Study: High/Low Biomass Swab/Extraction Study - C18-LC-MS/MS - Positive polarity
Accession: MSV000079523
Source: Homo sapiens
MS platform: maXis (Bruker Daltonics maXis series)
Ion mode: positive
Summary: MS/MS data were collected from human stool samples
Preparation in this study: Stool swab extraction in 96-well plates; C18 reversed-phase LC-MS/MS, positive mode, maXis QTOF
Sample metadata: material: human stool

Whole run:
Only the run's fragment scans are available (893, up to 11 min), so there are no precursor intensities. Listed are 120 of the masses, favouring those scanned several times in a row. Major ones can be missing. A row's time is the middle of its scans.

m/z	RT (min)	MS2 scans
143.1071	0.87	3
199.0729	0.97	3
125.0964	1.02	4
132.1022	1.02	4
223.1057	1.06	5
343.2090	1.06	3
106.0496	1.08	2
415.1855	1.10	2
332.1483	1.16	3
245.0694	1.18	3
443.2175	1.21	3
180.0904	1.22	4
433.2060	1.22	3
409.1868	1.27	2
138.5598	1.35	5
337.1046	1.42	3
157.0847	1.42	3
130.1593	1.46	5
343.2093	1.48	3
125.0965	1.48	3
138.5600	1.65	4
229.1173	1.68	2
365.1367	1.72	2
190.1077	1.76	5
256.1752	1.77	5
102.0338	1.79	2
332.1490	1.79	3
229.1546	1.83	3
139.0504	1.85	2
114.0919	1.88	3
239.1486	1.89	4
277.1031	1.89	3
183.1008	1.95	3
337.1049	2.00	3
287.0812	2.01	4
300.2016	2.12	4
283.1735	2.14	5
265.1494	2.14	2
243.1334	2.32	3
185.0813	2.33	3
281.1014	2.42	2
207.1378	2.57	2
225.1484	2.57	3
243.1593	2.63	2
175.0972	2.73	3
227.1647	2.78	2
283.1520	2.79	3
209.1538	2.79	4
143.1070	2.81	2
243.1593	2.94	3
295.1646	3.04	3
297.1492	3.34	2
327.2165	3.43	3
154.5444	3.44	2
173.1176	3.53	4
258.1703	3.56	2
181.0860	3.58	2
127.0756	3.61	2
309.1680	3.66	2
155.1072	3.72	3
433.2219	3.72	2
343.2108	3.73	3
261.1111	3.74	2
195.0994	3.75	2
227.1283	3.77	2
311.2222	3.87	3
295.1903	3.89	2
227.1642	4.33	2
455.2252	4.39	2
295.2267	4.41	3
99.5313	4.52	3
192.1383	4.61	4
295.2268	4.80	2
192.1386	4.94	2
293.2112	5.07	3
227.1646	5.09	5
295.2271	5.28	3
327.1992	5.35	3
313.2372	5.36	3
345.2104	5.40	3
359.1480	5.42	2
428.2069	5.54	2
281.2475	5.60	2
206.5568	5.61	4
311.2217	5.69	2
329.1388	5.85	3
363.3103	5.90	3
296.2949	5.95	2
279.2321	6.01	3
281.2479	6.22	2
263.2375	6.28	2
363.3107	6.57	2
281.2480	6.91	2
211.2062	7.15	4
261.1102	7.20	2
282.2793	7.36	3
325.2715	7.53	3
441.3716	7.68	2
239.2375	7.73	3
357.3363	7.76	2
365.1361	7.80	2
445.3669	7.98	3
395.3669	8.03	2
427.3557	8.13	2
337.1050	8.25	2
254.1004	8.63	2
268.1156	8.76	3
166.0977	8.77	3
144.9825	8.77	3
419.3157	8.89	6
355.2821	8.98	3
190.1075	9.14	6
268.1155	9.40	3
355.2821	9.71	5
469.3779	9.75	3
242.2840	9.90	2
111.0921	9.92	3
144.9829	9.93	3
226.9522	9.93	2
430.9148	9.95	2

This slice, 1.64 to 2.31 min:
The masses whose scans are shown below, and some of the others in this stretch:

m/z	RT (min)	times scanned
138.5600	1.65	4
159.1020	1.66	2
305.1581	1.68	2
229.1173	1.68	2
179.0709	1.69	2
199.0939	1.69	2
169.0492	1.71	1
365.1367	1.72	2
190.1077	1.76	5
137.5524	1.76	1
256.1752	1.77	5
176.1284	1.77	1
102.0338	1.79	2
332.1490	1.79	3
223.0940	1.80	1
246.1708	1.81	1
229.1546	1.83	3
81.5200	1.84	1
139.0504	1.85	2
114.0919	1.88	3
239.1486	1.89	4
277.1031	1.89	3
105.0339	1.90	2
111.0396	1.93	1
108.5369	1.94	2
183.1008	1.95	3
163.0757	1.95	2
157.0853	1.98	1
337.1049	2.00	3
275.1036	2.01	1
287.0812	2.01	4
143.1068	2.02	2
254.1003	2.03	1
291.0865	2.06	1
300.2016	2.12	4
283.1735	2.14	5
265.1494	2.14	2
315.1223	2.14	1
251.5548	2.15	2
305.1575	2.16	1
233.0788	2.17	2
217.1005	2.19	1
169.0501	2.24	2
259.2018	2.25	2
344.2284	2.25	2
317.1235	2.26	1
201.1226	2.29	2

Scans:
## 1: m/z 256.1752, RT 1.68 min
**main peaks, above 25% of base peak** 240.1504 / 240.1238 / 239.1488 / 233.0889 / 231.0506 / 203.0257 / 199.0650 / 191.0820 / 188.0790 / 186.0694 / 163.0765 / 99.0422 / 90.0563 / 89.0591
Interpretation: Precursor loses NH3 to 239.1488.

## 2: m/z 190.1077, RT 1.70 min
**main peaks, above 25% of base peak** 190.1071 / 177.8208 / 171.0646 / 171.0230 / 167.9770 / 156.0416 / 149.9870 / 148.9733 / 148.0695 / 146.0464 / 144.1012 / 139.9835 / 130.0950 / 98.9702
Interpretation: Best ion formula, uncertain: C8H16NO4+. Some main peaks are unassigned, so the spectrum may be mixed.

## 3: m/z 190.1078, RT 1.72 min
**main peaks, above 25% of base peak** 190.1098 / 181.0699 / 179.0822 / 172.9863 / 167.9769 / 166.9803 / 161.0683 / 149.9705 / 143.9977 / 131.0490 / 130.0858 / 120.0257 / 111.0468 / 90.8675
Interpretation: Precursor loses C2H4O2 to 130.0858.

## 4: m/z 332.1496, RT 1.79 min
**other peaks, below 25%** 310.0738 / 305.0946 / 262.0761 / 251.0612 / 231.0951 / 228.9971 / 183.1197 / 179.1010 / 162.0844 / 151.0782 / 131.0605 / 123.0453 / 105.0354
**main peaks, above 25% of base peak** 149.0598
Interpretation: Best ion formula, uncertain: C18H22NO5+.
Assigned peaks:
- 123.0453 C7H7O2+
- 149.0598 C9H9O2+ (C9H13NO3 lost)

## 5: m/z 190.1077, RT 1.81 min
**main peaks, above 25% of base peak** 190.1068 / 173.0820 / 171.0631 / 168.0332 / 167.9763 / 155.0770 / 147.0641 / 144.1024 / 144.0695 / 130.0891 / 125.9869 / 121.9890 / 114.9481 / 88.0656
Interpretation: Best ion formula, uncertain: C8H16NO4+. Some main peaks are unassigned, so the spectrum may be mixed.

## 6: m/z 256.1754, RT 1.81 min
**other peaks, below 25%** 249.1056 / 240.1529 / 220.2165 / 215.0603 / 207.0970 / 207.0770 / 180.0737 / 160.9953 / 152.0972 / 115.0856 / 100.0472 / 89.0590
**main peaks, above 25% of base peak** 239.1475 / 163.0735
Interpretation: Precursor loses NH3 to 239.1475. Small ions: 115.0856 C5H11N2O+.

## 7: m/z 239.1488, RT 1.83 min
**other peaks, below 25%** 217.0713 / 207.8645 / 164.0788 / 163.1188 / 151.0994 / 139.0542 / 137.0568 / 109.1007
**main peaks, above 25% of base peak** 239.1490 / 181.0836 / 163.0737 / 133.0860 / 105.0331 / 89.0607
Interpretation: Small ions: 89.0607 C4H9O2+.

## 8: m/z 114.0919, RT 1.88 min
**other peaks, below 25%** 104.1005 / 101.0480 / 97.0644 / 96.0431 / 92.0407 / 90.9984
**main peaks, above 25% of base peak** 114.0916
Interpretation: Best ion formula, uncertain: C6H12NO+.

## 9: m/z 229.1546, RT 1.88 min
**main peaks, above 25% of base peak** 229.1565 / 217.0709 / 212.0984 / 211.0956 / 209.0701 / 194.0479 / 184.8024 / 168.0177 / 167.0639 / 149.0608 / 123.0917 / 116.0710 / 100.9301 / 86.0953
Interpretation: Small ions: 116.0710 C5H10NO2+, 86.0953 C5H12N+.

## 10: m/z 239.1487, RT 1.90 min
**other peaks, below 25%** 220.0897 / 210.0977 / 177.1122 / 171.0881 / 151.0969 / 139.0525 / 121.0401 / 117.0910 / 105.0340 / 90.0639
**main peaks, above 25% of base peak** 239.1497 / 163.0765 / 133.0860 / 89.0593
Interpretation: Small ions: 89.0593 C4H9O2+.

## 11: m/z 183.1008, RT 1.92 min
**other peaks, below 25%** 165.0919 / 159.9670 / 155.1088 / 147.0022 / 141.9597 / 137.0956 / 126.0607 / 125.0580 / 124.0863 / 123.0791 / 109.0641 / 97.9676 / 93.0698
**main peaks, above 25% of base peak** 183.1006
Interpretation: Best ion formula, uncertain: C10H15O3+.

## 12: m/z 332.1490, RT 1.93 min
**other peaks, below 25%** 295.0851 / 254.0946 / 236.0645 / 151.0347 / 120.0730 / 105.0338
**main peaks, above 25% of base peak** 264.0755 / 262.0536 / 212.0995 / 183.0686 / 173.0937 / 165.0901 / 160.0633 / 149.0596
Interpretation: Best ion formula, uncertain: C18H22NO5+. This scan alone may not settle the call.

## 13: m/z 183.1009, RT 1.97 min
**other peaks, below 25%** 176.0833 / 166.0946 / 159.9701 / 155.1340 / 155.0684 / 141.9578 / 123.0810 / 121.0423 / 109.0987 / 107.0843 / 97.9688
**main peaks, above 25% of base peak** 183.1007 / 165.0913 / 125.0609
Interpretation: Best ion formula, uncertain: C10H15O3+.

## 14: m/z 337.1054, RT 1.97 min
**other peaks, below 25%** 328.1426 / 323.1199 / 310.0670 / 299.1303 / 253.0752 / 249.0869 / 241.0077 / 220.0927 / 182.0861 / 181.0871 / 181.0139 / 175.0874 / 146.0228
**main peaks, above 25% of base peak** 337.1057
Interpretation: Ion formula C18H18NaO5+; adduct and structure open. This ion alone may not settle the call.

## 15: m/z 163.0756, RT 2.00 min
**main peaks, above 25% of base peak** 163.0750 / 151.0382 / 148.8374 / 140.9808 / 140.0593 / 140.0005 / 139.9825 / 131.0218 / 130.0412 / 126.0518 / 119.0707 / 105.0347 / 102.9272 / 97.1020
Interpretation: Best ion formula, uncertain: C10H11O2+. Some main peaks are unassigned, so the spectrum may be mixed.

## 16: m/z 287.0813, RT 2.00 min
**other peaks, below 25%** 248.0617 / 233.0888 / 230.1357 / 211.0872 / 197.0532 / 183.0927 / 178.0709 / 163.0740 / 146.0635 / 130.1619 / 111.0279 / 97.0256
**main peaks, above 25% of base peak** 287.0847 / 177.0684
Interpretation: Precursor loses C2H8NO4P to 146.0635.

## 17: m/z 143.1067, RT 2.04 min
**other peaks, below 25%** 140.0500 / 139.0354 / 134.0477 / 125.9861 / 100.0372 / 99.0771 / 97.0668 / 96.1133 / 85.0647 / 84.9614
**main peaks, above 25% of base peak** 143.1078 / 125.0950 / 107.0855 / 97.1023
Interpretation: Likely formula C8H14O2 ([M+H]+, ion C8H15O2+). This scan alone may not settle the call.
Assigned peaks:
- 85.0647 C5H9O+ (C3H6O lost)
- 97.1023 C7H13+ (CH2O2 lost)
- 107.0855 C8H11+ (2 H2O lost)
- 125.0950 C8H13O+ (H2O lost)
- 143.1078 C8H15O2+ (precursor)

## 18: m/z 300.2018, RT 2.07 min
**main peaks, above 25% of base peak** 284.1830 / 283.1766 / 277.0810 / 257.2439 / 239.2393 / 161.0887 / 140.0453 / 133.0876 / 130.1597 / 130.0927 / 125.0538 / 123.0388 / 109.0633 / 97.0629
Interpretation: Precursor loses NH3 to 283.1766. Small ions: 130.1597 C8H20N+.

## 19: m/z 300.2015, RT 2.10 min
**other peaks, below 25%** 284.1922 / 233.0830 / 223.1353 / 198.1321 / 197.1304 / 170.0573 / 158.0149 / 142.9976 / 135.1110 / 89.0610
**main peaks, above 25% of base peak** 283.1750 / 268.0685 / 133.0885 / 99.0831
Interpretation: Best ion formula, uncertain: C12H30NO7+. This scan alone may not settle the call. Some main peaks are unassigned, so the spectrum may be mixed.

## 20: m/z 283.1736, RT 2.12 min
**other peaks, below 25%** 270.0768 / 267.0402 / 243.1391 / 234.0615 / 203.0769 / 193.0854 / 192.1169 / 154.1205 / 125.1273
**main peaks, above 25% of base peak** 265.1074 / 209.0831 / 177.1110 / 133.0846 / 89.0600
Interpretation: Small ions: 89.0600 C4H9O2+.

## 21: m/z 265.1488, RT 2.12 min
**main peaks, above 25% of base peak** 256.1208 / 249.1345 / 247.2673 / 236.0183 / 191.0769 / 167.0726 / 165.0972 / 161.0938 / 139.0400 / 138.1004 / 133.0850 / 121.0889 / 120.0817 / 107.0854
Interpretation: Small ions: 120.0817 C8H10N+.

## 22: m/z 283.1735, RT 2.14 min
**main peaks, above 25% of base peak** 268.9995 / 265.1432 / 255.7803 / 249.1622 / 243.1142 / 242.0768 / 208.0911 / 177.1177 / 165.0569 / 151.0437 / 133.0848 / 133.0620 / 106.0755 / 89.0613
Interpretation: Ion formula C12H27O7+; adduct and structure open. This scan alone may not settle the call. Some main peaks are unassigned, so the spectrum may be mixed.

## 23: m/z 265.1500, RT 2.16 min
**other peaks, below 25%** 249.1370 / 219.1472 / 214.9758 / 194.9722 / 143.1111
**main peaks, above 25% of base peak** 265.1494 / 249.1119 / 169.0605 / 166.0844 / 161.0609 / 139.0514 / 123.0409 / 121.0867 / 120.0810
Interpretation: Small ions: 120.0810 C8H10N+.

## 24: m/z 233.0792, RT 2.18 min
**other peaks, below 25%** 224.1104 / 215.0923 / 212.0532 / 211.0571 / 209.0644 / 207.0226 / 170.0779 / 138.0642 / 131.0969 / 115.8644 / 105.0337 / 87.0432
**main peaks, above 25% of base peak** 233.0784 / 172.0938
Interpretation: Ion formula C11H14NaO4+; adduct and structure open. This ion alone may not settle the call.

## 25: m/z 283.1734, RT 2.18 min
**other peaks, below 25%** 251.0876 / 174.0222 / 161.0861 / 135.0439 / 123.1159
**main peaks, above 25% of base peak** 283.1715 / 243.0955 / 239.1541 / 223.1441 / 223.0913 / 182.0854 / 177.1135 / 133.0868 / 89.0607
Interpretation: Small ions: 89.0607 C4H9O2+.

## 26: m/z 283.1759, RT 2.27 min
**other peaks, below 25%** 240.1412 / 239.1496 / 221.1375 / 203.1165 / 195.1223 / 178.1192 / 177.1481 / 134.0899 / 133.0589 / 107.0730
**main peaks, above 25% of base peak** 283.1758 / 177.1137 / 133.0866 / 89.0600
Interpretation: Hexaethylene glycol, OCCOCCOCCOCCOCCOCCO; C12H26O7, [M+H]+. No standard was run.
Assigned peaks:
- 89.0600 C4H9O2+ (C8H18O5 lost)
- 133.0866 C6H13O3+ (C6H14O4 lost)
- 177.1137 C8H17O4+ (C4H10O3 lost)
- 177.1481 C9H21O3+ (C3H6O4 lost)
- 195.1223 C8H19O5+ (C4H8O2 lost)
- 221.1375 C10H21O5+ (C2H6O2 lost)
- 239.1496 C10H23O6+ (C2H4O lost)
- 283.1758 C12H27O7+ (precursor)
Structure candidates for C12H26O7 [M+H]+, most likely first:
- Hexaethylene glycol, OCCOCCOCCOCCOCCOCCO, p=0.90
- not listed, p=0.10

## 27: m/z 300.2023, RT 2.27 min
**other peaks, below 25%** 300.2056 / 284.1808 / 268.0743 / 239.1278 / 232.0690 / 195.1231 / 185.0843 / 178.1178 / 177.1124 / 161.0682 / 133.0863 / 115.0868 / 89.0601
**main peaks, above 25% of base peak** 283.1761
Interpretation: Comes out with scan 26, and together they fit one molecule, C12H26O7, as [M+H]+ there and [M+NH4]+ here. [M+NH4]+ of C12H26O7, probably Hexaethylene glycol, OCCOCCOCCOCCOCCOCCO. Class: Organooxygen compounds. This scan alone may not settle the call.
Assigned peaks:
- 89.0601 C4H9O2+
- 133.0863 C6H13O3+
- 195.1231 C8H19O5+ (C4H11NO2 lost)
- 283.1761 C12H27O7+ (NH3 lost)
Structure candidates for C12H26O7 [M+NH4]+, most likely first:
- Hexaethylene glycol, OCCOCCOCCOCCOCCOCCO, p=0.89
- not listed, p=0.11

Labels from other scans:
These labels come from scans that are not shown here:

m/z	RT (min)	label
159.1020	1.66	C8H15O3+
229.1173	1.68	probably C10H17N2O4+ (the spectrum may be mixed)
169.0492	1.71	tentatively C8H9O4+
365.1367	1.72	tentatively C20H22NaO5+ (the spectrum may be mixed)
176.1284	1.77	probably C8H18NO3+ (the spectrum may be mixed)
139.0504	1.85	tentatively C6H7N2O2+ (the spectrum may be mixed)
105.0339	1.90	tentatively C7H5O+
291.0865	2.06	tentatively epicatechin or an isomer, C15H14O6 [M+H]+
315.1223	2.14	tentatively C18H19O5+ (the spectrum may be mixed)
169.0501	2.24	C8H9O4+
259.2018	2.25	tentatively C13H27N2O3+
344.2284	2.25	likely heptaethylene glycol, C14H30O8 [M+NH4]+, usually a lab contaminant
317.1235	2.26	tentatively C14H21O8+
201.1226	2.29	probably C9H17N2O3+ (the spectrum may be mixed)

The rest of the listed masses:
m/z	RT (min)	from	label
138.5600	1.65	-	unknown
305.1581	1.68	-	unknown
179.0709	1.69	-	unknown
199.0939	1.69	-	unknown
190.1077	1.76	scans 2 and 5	tentatively C8H16NO4+ (the spectrum may be mixed)
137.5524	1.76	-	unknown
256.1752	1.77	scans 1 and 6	unknown
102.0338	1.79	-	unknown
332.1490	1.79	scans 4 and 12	tentatively C18H22NO5+
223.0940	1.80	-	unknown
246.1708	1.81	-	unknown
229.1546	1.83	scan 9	unknown
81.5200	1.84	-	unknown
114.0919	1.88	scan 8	tentatively C6H12NO+
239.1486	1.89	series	likely a PEG-type polymer or detergent, in a series with steps of C2H4O
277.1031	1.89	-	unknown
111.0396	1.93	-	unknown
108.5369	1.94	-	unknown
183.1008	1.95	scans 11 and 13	tentatively C10H15O3+
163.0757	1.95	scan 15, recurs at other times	tentatively C10H11O2+ (the spectrum may be mixed) (perhaps background, or a peak's tail)
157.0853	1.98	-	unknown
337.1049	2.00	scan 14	probably C18H18NaO5+
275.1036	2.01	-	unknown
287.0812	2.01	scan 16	unknown
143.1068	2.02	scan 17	probably C8H14O2 [M+H]+
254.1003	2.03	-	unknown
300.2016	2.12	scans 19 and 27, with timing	probably [M+NH4]+ of the molecule that gives 283.1735 (Hexaethylene glycol), usually a lab contaminant
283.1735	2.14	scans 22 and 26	Hexaethylene glycol, C12H26O7 [M+H]+, usually a lab contaminant
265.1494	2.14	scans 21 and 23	unknown
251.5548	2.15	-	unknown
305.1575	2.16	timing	probably [M+Na]+ of the molecule that gives 283.1735 (Hexaethylene glycol), usually a lab contaminant
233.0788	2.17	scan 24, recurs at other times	probably C11H14NaO4+ (perhaps background, or a peak's tail)
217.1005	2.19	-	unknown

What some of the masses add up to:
- At 2.14 min, 3 masses probably come from one molecule, Hexaethylene glycol (C12H26O7), usually a lab contaminant: 283.1735 [M+H]+, 305.1575 [M+Na]+ and 300.2016 [M+NH4]+.